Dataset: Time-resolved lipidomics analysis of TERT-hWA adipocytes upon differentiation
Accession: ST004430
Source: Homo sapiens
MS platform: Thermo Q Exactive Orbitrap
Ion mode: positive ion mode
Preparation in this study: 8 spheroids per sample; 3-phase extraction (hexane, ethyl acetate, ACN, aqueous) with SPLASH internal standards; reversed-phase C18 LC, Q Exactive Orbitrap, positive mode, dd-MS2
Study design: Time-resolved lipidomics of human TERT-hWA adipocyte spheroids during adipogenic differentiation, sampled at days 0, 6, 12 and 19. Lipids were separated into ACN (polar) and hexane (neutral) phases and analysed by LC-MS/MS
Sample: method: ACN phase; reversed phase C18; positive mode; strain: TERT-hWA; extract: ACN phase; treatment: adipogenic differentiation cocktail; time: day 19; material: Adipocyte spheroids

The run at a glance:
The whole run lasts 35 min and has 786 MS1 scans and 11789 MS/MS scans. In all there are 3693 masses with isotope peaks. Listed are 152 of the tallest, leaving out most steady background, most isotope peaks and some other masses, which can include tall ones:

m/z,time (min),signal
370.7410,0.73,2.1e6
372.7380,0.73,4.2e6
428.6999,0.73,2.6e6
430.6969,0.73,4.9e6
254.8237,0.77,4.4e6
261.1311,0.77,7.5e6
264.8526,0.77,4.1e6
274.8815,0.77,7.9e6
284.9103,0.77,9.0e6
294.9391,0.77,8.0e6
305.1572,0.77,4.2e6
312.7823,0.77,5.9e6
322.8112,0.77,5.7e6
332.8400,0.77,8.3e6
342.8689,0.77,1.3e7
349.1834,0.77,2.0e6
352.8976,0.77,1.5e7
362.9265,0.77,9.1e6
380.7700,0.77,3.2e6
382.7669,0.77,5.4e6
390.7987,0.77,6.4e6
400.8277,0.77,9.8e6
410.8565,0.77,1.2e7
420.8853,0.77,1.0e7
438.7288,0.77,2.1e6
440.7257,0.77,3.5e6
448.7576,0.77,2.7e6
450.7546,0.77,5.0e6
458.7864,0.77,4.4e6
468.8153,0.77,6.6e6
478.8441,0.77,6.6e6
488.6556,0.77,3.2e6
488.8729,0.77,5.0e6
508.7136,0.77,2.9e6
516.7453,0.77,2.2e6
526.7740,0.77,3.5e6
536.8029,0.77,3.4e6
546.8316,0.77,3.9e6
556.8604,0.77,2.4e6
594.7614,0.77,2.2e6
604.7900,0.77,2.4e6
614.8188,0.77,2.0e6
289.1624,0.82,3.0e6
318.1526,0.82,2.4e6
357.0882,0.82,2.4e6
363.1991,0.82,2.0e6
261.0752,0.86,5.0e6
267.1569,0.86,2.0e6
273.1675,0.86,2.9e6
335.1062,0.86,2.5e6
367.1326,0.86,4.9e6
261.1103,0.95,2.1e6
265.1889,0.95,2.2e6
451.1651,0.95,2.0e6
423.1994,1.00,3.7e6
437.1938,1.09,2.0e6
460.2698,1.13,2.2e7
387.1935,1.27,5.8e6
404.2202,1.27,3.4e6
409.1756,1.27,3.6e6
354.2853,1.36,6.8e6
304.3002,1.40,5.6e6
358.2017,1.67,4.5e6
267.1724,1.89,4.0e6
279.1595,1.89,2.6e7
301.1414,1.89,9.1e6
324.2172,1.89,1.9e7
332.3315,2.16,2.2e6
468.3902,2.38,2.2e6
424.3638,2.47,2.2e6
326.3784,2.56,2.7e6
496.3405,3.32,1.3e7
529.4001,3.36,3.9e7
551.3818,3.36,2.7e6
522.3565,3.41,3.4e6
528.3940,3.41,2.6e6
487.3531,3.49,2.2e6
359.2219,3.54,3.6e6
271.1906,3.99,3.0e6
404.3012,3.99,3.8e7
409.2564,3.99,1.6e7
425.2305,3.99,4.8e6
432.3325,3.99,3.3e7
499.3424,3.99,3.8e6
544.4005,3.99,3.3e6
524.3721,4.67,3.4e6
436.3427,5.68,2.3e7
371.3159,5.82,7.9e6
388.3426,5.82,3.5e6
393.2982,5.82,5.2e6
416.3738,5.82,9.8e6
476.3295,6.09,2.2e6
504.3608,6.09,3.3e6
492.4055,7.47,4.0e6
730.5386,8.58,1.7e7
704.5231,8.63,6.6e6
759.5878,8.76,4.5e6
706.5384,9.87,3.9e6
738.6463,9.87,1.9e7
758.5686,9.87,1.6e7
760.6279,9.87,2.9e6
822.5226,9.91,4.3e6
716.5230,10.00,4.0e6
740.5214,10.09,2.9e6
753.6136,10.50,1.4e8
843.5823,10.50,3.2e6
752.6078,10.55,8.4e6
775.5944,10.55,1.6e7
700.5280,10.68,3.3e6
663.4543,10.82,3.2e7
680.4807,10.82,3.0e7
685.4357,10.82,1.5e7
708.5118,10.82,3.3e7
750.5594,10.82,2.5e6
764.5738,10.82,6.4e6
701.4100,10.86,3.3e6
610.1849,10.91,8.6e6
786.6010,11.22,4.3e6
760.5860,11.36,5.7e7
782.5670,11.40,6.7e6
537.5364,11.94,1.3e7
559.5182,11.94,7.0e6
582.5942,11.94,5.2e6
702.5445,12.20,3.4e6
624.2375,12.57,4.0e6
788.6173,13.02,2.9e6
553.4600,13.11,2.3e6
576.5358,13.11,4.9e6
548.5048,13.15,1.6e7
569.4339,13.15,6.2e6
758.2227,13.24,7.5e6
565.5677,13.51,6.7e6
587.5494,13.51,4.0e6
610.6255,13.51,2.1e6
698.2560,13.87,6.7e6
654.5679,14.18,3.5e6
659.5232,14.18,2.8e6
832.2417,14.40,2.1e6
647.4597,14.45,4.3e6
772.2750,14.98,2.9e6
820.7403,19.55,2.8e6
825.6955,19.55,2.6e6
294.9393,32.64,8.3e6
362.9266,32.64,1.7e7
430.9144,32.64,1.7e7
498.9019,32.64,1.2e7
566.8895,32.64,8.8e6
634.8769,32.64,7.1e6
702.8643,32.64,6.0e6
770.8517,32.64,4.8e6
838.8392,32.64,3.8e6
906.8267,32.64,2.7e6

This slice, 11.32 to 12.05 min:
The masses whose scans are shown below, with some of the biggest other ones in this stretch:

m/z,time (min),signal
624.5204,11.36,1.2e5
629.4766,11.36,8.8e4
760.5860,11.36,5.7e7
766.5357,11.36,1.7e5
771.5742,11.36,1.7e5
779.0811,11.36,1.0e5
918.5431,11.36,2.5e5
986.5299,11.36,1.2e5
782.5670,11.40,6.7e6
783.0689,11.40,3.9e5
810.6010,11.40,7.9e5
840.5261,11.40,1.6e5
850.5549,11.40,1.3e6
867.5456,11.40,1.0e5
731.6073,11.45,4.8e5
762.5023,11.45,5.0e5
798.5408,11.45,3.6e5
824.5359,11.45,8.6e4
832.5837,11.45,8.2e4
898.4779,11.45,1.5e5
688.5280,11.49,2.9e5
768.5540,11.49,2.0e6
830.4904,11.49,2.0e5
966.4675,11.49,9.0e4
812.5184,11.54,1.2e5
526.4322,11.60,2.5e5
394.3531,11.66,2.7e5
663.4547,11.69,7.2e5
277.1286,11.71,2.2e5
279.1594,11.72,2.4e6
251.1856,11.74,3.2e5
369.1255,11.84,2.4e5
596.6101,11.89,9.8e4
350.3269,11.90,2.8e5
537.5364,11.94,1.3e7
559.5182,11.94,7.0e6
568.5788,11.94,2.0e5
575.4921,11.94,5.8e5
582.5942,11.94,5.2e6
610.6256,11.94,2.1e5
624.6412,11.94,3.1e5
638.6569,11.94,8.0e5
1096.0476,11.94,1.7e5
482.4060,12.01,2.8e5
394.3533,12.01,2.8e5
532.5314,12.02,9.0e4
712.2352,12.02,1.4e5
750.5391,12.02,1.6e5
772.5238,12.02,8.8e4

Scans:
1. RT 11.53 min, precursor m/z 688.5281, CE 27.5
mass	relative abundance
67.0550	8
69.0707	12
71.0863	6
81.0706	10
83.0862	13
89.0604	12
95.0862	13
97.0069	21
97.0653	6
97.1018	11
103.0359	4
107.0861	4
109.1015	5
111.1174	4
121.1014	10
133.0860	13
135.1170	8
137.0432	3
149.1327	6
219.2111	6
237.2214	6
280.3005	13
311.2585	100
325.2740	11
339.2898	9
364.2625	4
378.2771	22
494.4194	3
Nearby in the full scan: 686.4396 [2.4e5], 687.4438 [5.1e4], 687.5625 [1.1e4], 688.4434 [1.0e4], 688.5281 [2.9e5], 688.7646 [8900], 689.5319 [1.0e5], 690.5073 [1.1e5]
Ion formula C38H75NO7P+; adduct and structure open. Confidence 0.99.
Peak assignments: 378.2771 C19H41NO4P+; 364.2625 C18H39NO4P+; 339.2898 C21H39O3+; 325.2740 C20H37O3+; 311.2585 C19H35O3+; 280.3005 C19H38N+; 237.2214 C16H29O+; 219.2111 C16H27+; 149.1327 C11H17+; 135.1170 C10H15+; 121.1014 C9H13+; 111.1174 C8H15+; 109.1015 C8H13+; 107.0861 C8H11+; 97.1018 C7H13+; 97.0653 C6H9O+; 95.0862 C7H11+; 83.0862 C6H11+; 81.0706 C6H9+; 71.0863 C5H11+; 69.0707 C5H9+; 67.0550 C5H7+

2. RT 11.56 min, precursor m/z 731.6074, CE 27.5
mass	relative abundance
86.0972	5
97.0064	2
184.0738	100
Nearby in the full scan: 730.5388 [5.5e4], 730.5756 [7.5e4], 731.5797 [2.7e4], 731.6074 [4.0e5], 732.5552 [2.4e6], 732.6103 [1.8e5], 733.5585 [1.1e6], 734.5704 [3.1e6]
Lipid: SM 36:1;O2 (C41H83N2O6P, [M+H]+).
Peak assignments: 184.0738 C5H15NO4P+; 86.0972 C5H12N+

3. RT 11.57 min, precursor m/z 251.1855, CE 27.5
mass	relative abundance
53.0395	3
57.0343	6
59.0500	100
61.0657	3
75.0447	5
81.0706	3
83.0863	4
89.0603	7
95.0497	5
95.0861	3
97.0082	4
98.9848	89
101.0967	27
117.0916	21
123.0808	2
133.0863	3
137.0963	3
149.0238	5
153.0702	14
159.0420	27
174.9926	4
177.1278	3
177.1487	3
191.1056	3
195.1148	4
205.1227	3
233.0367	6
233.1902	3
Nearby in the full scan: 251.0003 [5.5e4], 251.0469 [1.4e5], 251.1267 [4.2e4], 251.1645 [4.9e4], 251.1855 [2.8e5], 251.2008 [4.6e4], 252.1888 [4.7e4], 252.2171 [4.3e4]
C12H27O5+; most likely C12H26O5 as [M+H]+. No structure assigned. Confidence 0.98. Class: Organooxygen compounds.
Chance of each structure for C12H26O5 [M+H]+: Tetrapropylene glycol, CC(O)COC(C)COC(C)COC(C)CO: 0.31; 1-[2-[2-(2-hydroxypropoxy)propoxy]propoxy]propan-2-ol, CC(O)COCC(C)OCC(C)OCC(C)O: 0.06; 3-[3-[3-(3-hydroxypropoxy)propoxy]propoxy]propan-1-ol, OCCCOCCCOCCCOCCCO: 0.05; CC(O)COC(C)COCC(C)OCC(C)O: 0.03; other: 0.55
Peak assignments: 117.0916 C6H13O2+; 101.0967 C6H13O+; 95.0497 C6H7O+; 89.0603 C4H9O2+; 83.0863 C6H11+; 75.0447 C3H7O2+; 59.0500 C3H7O+; 57.0343 C3H5O+

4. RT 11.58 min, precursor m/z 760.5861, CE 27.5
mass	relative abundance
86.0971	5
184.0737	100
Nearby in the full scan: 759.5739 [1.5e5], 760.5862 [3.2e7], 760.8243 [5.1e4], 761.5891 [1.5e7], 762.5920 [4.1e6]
C42H83NO8P+; most likely C42H82NO8P as [M+H]+. No structure assigned. Confidence 0.94. Class: Glycerophospholipids.
Peak assignments: 184.0737 C5H15NO4P+; 86.0971 C5H12N+

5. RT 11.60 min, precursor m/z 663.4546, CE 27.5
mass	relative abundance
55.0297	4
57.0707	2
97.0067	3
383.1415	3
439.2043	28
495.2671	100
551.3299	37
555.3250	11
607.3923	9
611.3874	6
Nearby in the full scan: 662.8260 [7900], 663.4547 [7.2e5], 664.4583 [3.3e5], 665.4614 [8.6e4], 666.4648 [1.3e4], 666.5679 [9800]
C42H63O4P, seen as [M+H]+. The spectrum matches Tris(2,4-di-tert-butylphenyl)phosphate, C(C)(C)(C)c1cc(C(C)(C)C)ccc1OP(=O)(Oc1ccc(C(C)(C)C)cc1C(C)(C)C)Oc1ccc(C(C)(C)C)cc1C(C)(C)C (MSI level 2). Class: Organic phosphoric acids and derivatives.
Peak assignments: 607.3923 C38H56O4P+ (C4H8 lost); 551.3299 C34H48O4P+; 495.2671 C30H40O4P+; 439.2043 C26H32O4P+; 383.1415 C22H24O4P+

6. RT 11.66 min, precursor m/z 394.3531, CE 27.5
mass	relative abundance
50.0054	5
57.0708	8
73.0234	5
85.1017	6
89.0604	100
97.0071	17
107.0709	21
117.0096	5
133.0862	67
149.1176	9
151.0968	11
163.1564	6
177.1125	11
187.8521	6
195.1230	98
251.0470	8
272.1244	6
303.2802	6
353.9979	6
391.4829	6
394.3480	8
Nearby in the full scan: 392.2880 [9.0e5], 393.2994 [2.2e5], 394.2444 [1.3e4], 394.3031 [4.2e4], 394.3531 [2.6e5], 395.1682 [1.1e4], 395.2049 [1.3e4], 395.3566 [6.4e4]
C21H48NO5+; most likely C21H44O5 as [M+NH4]+. No structure assigned. Confidence 0.95.
Chance of each structure for C21H44O5 [M+NH4]+: 2-[2-[2-(2-tridecoxyethoxy)ethoxy]ethoxy]ethanol, CCCCCCCCCCCCCOCCOCCOCCOCCO: 0.13; 2-[2-[2-(2-tridecan-7-yloxyethoxy)ethoxy]ethoxy]ethanol, CCCCCCC(CCCCCC)OCCOCCOCCOCCO: 0.06; CCCCCCCCCCCC(C)OCCOCCOCCOCCO (in silico): 0.04; other: 0.77
Peak assignments: 195.1230 C8H19O5+; 151.0968 C6H15O4+; 149.1176 C7H17O3+; 107.0709 C4H11O3+; 85.1017 C6H13+; 57.0708 C4H9+

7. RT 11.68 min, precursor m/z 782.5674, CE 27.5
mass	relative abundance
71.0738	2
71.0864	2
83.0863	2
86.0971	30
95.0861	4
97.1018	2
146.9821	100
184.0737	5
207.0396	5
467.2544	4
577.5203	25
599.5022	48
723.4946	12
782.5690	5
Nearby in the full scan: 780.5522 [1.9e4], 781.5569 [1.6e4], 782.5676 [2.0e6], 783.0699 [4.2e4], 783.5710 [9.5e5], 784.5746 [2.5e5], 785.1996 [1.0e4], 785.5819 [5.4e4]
Comes out with scan 4, and together they fit one molecule, C42H82NO8P, as [M+H]+ there and [M+Na]+ here. So this ion is probably C42H82NNaO8P+.
Peak assignments: 782.5690 C42H82NNaO8P+ precursor; 723.4946 C39H73NaO8P+ (C3H9N lost); 599.5022 C37H68NaO4+; 577.5203 C37H69O4+; 207.0396 C5H13NaO5P+; 146.9821 C2H5NaO4P+; 86.0971 C5H12N+

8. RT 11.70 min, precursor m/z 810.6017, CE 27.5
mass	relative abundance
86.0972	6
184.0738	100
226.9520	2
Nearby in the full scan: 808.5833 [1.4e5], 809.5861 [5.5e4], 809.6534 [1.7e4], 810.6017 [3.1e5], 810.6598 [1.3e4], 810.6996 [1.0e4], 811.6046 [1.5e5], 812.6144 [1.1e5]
[M+H]+ of PC 38:4, C46H84NO8P (rule-based lipid annotation). Only the total of carbons and double bonds is known.
Peak assignments: 184.0738 C5H15NO4P+; 86.0972 C5H12N+

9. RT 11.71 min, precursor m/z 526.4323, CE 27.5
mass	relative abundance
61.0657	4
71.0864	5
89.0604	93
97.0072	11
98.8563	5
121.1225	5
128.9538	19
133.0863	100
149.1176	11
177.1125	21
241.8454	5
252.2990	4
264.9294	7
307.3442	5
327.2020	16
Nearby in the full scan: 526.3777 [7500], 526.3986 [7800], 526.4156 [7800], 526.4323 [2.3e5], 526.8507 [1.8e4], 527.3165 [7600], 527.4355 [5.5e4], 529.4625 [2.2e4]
C27H60NO8+; most likely C27H56O8 as [M+NH4]+. No structure assigned. Confidence 0.92. Class: Organooxygen compounds.
Chance of each structure for C27H56O8 [M+NH4]+: CCCCCCCCCCCCCOCCOCCOCCOCCOCCOCCOCCO: 0.27; CC(C)CCCCCCCCCCOCCOCCOCCOCCOCCOCCOCCO: 0.07; CCCCCCCCCCCC(C)OCCOCCOCCOCCOCCOCCOCCO (in silico): 0.04; other: 0.62
Peak assignments: 327.2020 C14H31O8+; 149.1176 C7H17O3+; 71.0864 C5H11+

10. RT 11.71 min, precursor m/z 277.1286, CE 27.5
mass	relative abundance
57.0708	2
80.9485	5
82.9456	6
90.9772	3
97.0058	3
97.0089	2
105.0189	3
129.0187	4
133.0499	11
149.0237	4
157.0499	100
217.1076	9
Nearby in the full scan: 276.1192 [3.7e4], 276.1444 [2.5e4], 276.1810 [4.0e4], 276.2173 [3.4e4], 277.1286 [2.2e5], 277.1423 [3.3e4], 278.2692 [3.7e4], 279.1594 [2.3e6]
[M+H]+ of Triethyl citrate (C12H20O7); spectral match. CCOC(=O)CC(O)(CC(=O)OCC)C(=O)OCC.
Peak assignments: 157.0499 C7H9O4+; 133.0499 C5H9O4+; 129.0187 C5H5O4+; 105.0189 C3H5O4+

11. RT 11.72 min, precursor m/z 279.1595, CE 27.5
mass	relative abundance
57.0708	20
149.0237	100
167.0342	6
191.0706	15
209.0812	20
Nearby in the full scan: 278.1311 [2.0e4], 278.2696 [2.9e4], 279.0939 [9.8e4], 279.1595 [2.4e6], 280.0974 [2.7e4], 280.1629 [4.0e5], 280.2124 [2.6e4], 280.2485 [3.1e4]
C16H23O4+; most likely C16H22O4 as [M+H]+. No structure assigned. Confidence 0.96. Class: Benzene and substituted derivatives.
Chance of each structure for C16H22O4 [M+H]+: 2-O-pentan-2-yl 1-O-propyl benzene-1,2-dicarboxylate, CCCOC(=O)c1ccccc1C(=O)OC(C)CCC: 0.06; Dibutyl phthalate, CCCCOC(=O)c1ccccc1C(=O)OCCCC: 0.04; Diisobutyl phthalate, CC(C)COC(=O)c1ccccc1C(=O)OCC(C)C: 0.03; other: 0.87
Peak assignments: 209.0812 C11H13O4+ (C5H10 lost); 191.0706 C11H11O3+ (C5H12O lost); 167.0342 C8H7O4+; 149.0237 C8H5O3+; 57.0708 C4H9+

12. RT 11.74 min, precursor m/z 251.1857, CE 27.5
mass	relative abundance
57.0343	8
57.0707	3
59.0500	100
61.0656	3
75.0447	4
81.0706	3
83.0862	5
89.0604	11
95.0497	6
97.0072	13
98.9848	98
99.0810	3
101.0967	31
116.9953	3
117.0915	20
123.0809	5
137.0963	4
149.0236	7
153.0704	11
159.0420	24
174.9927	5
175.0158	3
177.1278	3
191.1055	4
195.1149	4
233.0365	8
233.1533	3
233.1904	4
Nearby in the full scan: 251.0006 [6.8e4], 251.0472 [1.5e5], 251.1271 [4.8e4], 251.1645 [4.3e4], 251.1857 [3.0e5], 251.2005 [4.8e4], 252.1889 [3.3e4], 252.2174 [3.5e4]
C12H27O5+; most likely C12H26O5 as [M+H]+. No structure assigned. Confidence 0.98.
Chance of each structure for C12H26O5 [M+H]+: Tetrapropylene glycol, CC(O)COC(C)COC(C)COC(C)CO: 0.31; 1-[2-[2-(2-hydroxypropoxy)propoxy]propoxy]propan-2-ol, CC(O)COCC(C)OCC(C)OCC(C)O: 0.06; 3-[3-[3-(3-hydroxypropoxy)propoxy]propoxy]propan-1-ol, OCCCOCCCOCCCOCCCO: 0.05; CC(O)COC(C)COCC(C)OCC(C)O: 0.03; other: 0.55
Peak assignments: 123.0809 C8H11O+; 117.0915 C6H13O2+; 101.0967 C6H13O+; 95.0497 C6H7O+; 89.0604 C4H9O2+; 83.0862 C6H11+; 75.0447 C3H7O2+; 59.0500 C3H7O+; 57.0343 C3H5O+

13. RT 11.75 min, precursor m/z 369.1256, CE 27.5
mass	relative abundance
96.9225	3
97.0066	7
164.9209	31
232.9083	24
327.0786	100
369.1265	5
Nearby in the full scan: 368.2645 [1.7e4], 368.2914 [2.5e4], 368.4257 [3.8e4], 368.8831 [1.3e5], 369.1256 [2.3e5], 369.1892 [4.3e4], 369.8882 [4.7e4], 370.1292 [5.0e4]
C21H22O4P+; most likely C21H21O4P as [M+H]+. No structure assigned. Confidence 0.97. Class: Organic phosphoric acids and derivatives.
Chance of each structure for C21H21O4P [M+H]+: 2-Isopropylphenyl diphenyl phosphate, CC(C)c1ccccc1OP(=O)(Oc1ccccc1)Oc1ccccc1: 0.24; diphenyl (4-propan-2-ylphenyl) phosphate, CC(C)c1ccc(OP(=O)(Oc2ccccc2)Oc2ccccc2)cc1: 0.07; other: 0.69
Peak assignments: 369.1265 C21H22O4P+ precursor; 327.0786 C18H16O4P+ (C3H6 lost)

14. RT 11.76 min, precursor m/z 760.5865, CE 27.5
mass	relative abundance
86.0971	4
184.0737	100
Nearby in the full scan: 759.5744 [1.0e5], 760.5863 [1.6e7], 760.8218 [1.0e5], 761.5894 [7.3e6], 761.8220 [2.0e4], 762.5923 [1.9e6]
C42H83NO8P+; most likely C42H82NO8P as [M+H]+. No structure assigned. Confidence 0.94. Class: Glycerophospholipids.
Peak assignments: 184.0737 C5H15NO4P+; 86.0971 C5H12N+

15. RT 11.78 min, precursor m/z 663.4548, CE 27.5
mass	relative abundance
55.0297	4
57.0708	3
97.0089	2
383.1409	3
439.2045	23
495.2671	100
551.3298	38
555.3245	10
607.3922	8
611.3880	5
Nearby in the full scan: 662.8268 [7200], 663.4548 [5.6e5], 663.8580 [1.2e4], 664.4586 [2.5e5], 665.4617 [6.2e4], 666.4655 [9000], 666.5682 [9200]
Tris(2,4-di-tert-butylphenyl)phosphate, C42H63O4P, [M+H]+, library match (level 2). SMILES c1cc(OP(=O)(Oc2ccc(C(C)(C)C)cc2C(C)(C)C)Oc2ccc(C(C)(C)C)cc2C(C)(C)C)c(C(C)(C)C)cc1C(C)(C)C.
Peak assignments: 607.3922 C38H56O4P+ (C4H8 lost); 551.3298 C34H48O4P+; 495.2671 C30H40O4P+; 439.2045 C26H32O4P+; 383.1409 C22H24O4P+

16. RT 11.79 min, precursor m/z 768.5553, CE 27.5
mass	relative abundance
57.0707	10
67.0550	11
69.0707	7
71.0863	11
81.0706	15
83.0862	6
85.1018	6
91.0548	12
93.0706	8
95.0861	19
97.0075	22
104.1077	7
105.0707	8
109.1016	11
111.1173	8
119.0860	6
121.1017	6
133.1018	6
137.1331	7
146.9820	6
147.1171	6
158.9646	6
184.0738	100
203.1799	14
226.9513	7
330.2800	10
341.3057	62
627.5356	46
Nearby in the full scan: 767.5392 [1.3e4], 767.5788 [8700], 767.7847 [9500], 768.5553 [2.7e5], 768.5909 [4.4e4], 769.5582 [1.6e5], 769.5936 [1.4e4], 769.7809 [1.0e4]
Ion formula C43H79NO8P+; adduct and structure open. Confidence 0.99. Class: Glycerophospholipids.
Peak assignments: 627.5356 C41H71O4+; 341.3057 C21H41O3+; 330.2800 C22H36NO+; 203.1799 C15H23+; 184.0738 C5H15NO4P+; 147.1171 C11H15+; 137.1331 C10H17+; 133.1018 C10H13+; 121.1017 C9H13+; 119.0860 C9H11+; 111.1173 C8H15+; 109.1016 C8H13+; 105.0707 C8H9+; 104.1077 C5H14NO+; 95.0861 C7H11+; 93.0706 C7H9+; 91.0548 C7H7+; 85.1018 C6H13+; 83.0862 C6H11+; 81.0706 C6H9+; 71.0863 C5H11+; 69.0707 C5H9+; 67.0550 C5H7+; 57.0707 C4H9+

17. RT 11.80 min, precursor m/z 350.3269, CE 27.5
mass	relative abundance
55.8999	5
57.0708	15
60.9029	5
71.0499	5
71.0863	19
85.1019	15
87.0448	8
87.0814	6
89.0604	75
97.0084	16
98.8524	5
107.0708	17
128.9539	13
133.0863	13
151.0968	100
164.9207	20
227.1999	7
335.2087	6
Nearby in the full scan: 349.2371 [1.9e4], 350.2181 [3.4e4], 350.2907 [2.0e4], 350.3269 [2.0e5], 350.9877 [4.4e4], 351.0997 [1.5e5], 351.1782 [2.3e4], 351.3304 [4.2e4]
C19H44NO4+; most likely C19H40O4 as [M+NH4]+. No structure assigned. Confidence 0.91. Class: Organooxygen compounds.
Chance of each structure for C19H40O4 [M+NH4]+: 2-[2-(2-tridecoxyethoxy)ethoxy]ethanol, CCCCCCCCCCCCCOCCOCCOCCO: 0.49; 2-[2-(2-tridecan-2-yloxyethoxy)ethoxy]ethanol, CCCCCCCCCCCC(C)OCCOCCOCCO: 0.05; other: 0.46
Peak assignments: 151.0968 C6H15O4+; 107.0708 C4H11O3+; 87.0814 C5H11O+; 87.0448 C4H7O2+; 85.1019 C6H13+; 71.0863 C5H11+; 71.0499 C4H7O+; 57.0708 C4H9+

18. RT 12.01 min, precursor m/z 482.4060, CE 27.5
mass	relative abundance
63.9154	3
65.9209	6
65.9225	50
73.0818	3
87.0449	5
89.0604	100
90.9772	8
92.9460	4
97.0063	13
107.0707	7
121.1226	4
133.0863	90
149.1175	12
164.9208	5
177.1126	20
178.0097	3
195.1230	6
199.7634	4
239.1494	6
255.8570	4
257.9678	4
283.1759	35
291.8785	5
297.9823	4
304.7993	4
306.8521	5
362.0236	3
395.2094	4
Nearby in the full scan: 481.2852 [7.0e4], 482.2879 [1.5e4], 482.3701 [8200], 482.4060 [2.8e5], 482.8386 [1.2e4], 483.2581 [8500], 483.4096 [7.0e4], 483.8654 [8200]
C25H56NO7+; most likely C25H52O7 as [M+NH4]+. No structure assigned. Confidence 0.92.
Chance of each structure for C25H52O7 [M+NH4]+: CCCCCCCCCCCCCOCCOCCOCCOCCOCCOCCO: 0.32; CCCCCCCCCCCC(C)OCCOCCOCCOCCOCCOCCO (in silico): 0.05; other: 0.63
Peak assignments: 283.1759 C12H27O7+; 239.1494 C10H23O6+; 195.1230 C8H19O5+; 149.1175 C7H17O3+; 107.0707 C4H11O3+; 87.0449 C4H7O2+

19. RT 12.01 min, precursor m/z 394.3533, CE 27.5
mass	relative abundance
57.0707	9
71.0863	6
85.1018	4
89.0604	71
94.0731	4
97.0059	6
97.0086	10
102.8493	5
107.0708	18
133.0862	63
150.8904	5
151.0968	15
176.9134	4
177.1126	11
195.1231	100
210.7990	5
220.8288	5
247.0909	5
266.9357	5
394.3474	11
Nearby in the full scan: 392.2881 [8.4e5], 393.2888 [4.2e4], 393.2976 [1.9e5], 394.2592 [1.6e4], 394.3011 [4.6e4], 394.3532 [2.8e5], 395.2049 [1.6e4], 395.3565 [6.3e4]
C21H48NO5+; most likely C21H44O5 as [M+NH4]+. No structure assigned. Confidence 0.96. Class: Organooxygen compounds.
Chance of each structure for C21H44O5 [M+NH4]+: 2-[2-[2-(2-tridecoxyethoxy)ethoxy]ethoxy]ethanol, CCCCCCCCCCCCCOCCOCCOCCOCCO: 0.13; 2-[2-[2-(2-tridecan-7-yloxyethoxy)ethoxy]ethoxy]ethanol, CCCCCCC(CCCCCC)OCCOCCOCCOCCO: 0.06; CCCCCCCCCCCC(C)OCCOCCOCCOCCO (in silico): 0.04; other: 0.77
Peak assignments: 195.1231 C8H19O5+; 151.0968 C6H15O4+; 107.0708 C4H11O3+; 85.1018 C6H13+; 71.0863 C5H11+; 57.0707 C4H9+

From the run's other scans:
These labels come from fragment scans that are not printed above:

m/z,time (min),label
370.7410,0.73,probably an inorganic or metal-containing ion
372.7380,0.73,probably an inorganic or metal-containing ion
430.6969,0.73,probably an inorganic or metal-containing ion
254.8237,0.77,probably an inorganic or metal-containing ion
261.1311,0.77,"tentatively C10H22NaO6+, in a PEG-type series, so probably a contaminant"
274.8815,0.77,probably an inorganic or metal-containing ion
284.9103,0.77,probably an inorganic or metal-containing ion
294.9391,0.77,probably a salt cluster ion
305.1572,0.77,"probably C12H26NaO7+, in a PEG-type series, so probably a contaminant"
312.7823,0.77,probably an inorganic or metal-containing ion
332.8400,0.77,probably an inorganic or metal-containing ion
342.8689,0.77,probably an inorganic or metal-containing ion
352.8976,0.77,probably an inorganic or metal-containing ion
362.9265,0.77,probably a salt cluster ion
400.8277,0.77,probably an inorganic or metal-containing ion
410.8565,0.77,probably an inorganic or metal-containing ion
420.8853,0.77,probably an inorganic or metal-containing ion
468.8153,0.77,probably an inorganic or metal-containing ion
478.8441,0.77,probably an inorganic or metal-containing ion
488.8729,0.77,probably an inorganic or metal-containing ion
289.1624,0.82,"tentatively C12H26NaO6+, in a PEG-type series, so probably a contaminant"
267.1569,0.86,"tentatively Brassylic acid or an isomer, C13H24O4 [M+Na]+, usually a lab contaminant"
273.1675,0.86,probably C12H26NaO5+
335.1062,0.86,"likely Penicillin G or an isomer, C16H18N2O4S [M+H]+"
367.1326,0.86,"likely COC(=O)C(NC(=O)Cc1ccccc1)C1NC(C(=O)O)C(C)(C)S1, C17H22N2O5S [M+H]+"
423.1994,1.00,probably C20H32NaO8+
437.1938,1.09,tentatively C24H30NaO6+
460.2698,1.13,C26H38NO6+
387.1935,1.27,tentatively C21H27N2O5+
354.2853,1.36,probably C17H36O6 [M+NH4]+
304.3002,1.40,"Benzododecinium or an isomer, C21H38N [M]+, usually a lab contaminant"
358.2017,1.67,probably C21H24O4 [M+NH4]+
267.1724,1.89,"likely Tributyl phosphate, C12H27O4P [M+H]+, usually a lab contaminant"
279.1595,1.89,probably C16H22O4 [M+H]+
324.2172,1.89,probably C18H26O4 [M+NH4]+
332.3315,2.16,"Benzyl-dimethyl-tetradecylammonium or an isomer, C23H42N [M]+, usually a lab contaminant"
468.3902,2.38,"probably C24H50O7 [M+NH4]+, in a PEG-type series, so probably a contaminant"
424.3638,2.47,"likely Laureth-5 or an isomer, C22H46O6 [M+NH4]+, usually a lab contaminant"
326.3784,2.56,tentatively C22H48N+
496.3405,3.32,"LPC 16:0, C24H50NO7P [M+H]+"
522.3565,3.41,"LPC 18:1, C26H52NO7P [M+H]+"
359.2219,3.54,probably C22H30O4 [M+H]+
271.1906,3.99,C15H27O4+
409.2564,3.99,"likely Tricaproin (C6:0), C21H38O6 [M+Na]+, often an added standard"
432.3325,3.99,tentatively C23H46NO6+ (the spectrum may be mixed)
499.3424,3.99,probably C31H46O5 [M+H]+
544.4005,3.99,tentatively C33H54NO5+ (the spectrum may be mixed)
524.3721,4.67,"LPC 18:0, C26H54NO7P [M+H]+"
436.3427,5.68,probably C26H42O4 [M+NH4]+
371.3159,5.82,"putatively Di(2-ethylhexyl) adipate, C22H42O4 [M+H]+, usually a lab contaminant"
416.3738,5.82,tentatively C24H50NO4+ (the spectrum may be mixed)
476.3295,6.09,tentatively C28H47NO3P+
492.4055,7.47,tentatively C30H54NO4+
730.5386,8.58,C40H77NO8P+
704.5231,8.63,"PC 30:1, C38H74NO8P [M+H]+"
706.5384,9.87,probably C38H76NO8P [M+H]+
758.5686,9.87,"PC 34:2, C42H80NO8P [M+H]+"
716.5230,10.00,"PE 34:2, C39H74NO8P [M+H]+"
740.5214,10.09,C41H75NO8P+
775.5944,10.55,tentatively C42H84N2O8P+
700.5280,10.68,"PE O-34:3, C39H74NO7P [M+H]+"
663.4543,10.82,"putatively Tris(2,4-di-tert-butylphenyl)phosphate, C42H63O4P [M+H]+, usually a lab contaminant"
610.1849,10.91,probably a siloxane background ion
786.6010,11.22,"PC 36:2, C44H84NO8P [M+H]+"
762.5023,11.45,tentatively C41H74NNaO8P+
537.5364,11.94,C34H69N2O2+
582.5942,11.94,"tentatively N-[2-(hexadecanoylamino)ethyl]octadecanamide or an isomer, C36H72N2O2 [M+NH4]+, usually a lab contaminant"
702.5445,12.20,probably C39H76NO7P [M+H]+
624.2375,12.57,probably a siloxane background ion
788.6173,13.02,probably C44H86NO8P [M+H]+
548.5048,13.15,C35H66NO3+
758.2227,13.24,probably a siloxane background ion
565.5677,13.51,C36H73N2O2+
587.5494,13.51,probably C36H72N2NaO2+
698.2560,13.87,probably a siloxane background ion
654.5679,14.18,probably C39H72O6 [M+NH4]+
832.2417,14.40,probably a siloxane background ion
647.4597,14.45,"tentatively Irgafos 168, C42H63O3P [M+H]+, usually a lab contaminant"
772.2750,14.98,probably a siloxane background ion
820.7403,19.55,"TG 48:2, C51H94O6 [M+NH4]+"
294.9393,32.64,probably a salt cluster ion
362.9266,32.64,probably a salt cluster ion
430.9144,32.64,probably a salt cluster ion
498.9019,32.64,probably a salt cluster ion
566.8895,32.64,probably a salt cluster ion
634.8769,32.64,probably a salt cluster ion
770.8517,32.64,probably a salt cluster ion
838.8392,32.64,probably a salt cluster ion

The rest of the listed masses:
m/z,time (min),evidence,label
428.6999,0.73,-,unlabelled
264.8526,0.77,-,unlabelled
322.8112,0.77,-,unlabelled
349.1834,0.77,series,"likely an ethoxylated polymer, in a series with steps of C2H4O"
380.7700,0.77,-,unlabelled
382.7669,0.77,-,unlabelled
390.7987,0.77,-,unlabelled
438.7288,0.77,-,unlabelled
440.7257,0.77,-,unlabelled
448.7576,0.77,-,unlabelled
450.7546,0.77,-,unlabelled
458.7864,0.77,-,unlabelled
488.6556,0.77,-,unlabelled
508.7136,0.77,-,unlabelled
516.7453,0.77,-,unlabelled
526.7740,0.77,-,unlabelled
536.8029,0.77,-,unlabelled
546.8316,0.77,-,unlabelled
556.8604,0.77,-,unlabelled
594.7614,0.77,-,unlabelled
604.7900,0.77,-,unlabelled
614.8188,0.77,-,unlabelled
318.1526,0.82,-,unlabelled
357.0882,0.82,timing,probably [M+Na]+ of the molecule that gives 335.1062 (likely Penicillin G or an isomer)
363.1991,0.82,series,"likely an ethoxylated polymer, in a series with steps of C2H4O"
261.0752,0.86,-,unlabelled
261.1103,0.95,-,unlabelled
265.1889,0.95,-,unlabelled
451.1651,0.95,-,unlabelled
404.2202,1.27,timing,probably [M+NH4]+ of the molecule that gives 387.1935 (tentatively C21H26N2O5)
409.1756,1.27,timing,probably [M+Na]+ of the molecule that gives 387.1935 (tentatively C21H26N2O5)
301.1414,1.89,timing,probably [M+Na]+ of the molecule that gives 279.1595 (C16H22O4)
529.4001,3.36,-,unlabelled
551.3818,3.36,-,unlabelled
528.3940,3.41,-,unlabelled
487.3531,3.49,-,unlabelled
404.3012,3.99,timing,"probably [M+NH4]+ of the molecule that gives 409.2564 (likely Tricaproin (C6:0)), often an added standard"
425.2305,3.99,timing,"probably [M+K]+ of the molecule that gives 409.2564 (likely Tricaproin (C6:0)), often an added standard"
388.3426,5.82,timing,"probably [M+NH4]+ of the molecule that gives 371.3159 (putatively Di(2-ethylhexyl) adipate), usually a lab contaminant"
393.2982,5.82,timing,"probably [M+Na]+ of the molecule that gives 371.3159 (putatively Di(2-ethylhexyl) adipate), usually a lab contaminant"
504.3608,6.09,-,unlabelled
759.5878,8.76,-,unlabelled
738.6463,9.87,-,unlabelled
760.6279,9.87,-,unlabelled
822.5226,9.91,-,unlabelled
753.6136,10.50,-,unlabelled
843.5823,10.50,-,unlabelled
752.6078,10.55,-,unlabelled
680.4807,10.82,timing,"probably [M+NH4]+ of the molecule that gives 663.4543 (putatively Tris(2,4-di-tert-butylphenyl)phosphate), usually a lab contaminant"
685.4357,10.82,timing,"probably [M+Na]+ of the molecule that gives 663.4543 (putatively Tris(2,4-di-tert-butylphenyl)phosphate), usually a lab contaminant"
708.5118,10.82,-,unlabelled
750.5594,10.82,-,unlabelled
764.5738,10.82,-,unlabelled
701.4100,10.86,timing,"probably [M+K]+ of the molecule that gives 663.4543 (putatively Tris(2,4-di-tert-butylphenyl)phosphate), usually a lab contaminant"
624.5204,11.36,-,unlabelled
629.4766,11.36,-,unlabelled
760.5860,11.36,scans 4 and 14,probably C42H82NO8P [M+H]+
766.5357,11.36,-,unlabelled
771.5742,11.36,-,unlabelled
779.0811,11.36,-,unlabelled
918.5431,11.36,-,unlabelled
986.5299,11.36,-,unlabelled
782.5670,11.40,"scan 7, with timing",probably [M+Na]+ of the molecule that gives 760.5860 (C42H82NO8P)
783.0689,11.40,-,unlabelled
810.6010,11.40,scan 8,"PC 38:4, C46H84NO8P [M+H]+"
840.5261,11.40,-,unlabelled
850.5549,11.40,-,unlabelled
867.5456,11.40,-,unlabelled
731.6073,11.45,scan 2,"SM 36:1;O2, C41H83N2O6P [M+H]+"
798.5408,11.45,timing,probably [M+K]+ of the molecule that gives 760.5860 (C42H82NO8P)
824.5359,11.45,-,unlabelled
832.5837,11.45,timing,probably [M+Na]+ of the molecule that gives 810.6010 (PC 38:4)
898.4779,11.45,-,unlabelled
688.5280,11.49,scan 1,C38H75NO7P+
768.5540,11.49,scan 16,C43H79NO8P+
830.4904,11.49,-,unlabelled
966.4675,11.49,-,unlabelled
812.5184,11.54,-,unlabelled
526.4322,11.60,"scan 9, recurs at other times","probably C27H56O8 [M+NH4]+ (perhaps background, or a peak's tail)"
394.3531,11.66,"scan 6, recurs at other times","probably C21H44O5 [M+NH4]+ (perhaps background, or a peak's tail)"
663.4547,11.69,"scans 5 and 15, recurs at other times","putatively Tris(2,4-di-tert-butylphenyl)phosphate, C42H63O4P [M+H]+, usually a lab contaminant (perhaps background, or a peak's tail)"
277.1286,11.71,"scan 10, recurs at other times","putatively Triethyl citrate, C12H20O7 [M+H]+, usually a lab contaminant (perhaps background, or a peak's tail)"
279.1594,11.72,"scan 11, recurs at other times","probably C16H22O4 [M+H]+ (perhaps background, or a peak's tail)"
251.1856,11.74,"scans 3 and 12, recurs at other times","probably C12H26O5 [M+H]+ (perhaps background, or a peak's tail)"
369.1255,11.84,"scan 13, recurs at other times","probably C21H21O4P [M+H]+ (perhaps background, or a peak's tail)"
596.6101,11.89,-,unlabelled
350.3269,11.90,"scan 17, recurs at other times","probably C19H40O4 [M+NH4]+ (perhaps background, or a peak's tail)"
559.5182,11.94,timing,probably [M+Na]+ of the molecule that gives 537.5364 (C34H68N2O2)
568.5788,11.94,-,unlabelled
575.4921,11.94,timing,probably [M+K]+ of the molecule that gives 537.5364 (C34H68N2O2)
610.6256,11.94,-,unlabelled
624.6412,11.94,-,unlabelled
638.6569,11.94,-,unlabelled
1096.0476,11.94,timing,probably [2M+Na]+ of the molecule that gives 537.5364 (C34H68N2O2)
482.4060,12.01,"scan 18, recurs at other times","probably C25H52O7 [M+NH4]+ (perhaps background, or a peak's tail)"
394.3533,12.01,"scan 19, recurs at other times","probably C21H44O5 [M+NH4]+ (perhaps background, or a peak's tail)"
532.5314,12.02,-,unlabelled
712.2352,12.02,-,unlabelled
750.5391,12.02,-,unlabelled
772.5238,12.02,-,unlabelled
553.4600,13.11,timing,probably [M+Na]+ of the molecule that gives 548.5048 (C35H62O3)
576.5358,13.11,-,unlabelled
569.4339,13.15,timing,probably [M+K]+ of the molecule that gives 548.5048 (C35H62O3)
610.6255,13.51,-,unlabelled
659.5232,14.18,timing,probably [M+Na]+ of the molecule that gives 654.5679 (C39H72O6)
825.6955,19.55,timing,probably [M+Na]+ of the molecule that gives 820.7403 (TG 48:2)
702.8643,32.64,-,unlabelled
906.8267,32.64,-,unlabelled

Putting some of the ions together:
- At 0.86 min, 2 masses probably come from one molecule, likely Penicillin G or an isomer (C16H18N2O4S): 335.1062 [M+H]+ and 357.0882 [M+Na]+.
- At 1.27 min, 3 masses probably come from one molecule, C21H26N2O5: 387.1935 [M+H]+, 409.1756 [M+Na]+ and 404.2202 [M+NH4]+.
- At 1.89 min, 2 masses probably come from one molecule, C16H22O4: 279.1595 [M+H]+ and 301.1414 [M+Na]+.
- At 3.99 min, 3 masses probably come from one molecule, likely Tricaproin (C6:0) (C21H38O6), often an added standard: 409.2564 [M+Na]+, 404.3012 [M+NH4]+ and 425.2305 [M+K]+.
- At 5.82 min, 3 masses probably come from one molecule, putatively Di(2-ethylhexyl) adipate (C22H42O4), usually a lab contaminant: 371.3159 [M+H]+, 393.2982 [M+Na]+ and 388.3426 [M+NH4]+.
- At 10.82 min, 4 masses probably come from one molecule, putatively Tris(2,4-di-tert-butylphenyl)phosphate (C42H63O4P), usually a lab contaminant: 663.4543 [M+H]+, 685.4357 [M+Na]+, 680.4807 [M+NH4]+ and 701.4100 [M+K]+.
- At 11.36 min, 3 masses probably come from one molecule, C42H82NO8P: 760.5860 [M+H]+, 782.5670 [M+Na]+ and 798.5408 [M+K]+.
- At 11.40 min, 2 masses probably come from one molecule, PC 38:4 (C46H84NO8P): 810.6010 [M+H]+ and 832.5837 [M+Na]+.
- At 11.94 min, 4 masses probably come from one molecule, C34H68N2O2: 537.5364 [M+H]+, 559.5182 [M+Na]+, 575.4921 [M+K]+ and 1096.0476 [2M+Na]+.
- At 13.15 min, 3 masses probably come from one molecule, C35H62O3: 548.5048 [M+NH4]+, 553.4600 [M+Na]+ and 569.4339 [M+K]+.
- At 14.18 min, 2 masses probably come from one molecule, C39H72O6: 654.5679 [M+NH4]+ and 659.5232 [M+Na]+.
- At 19.55 min, 2 masses probably come from one molecule, TG 48:2 (C51H94O6): 820.7403 [M+NH4]+ and 825.6955 [M+Na]+.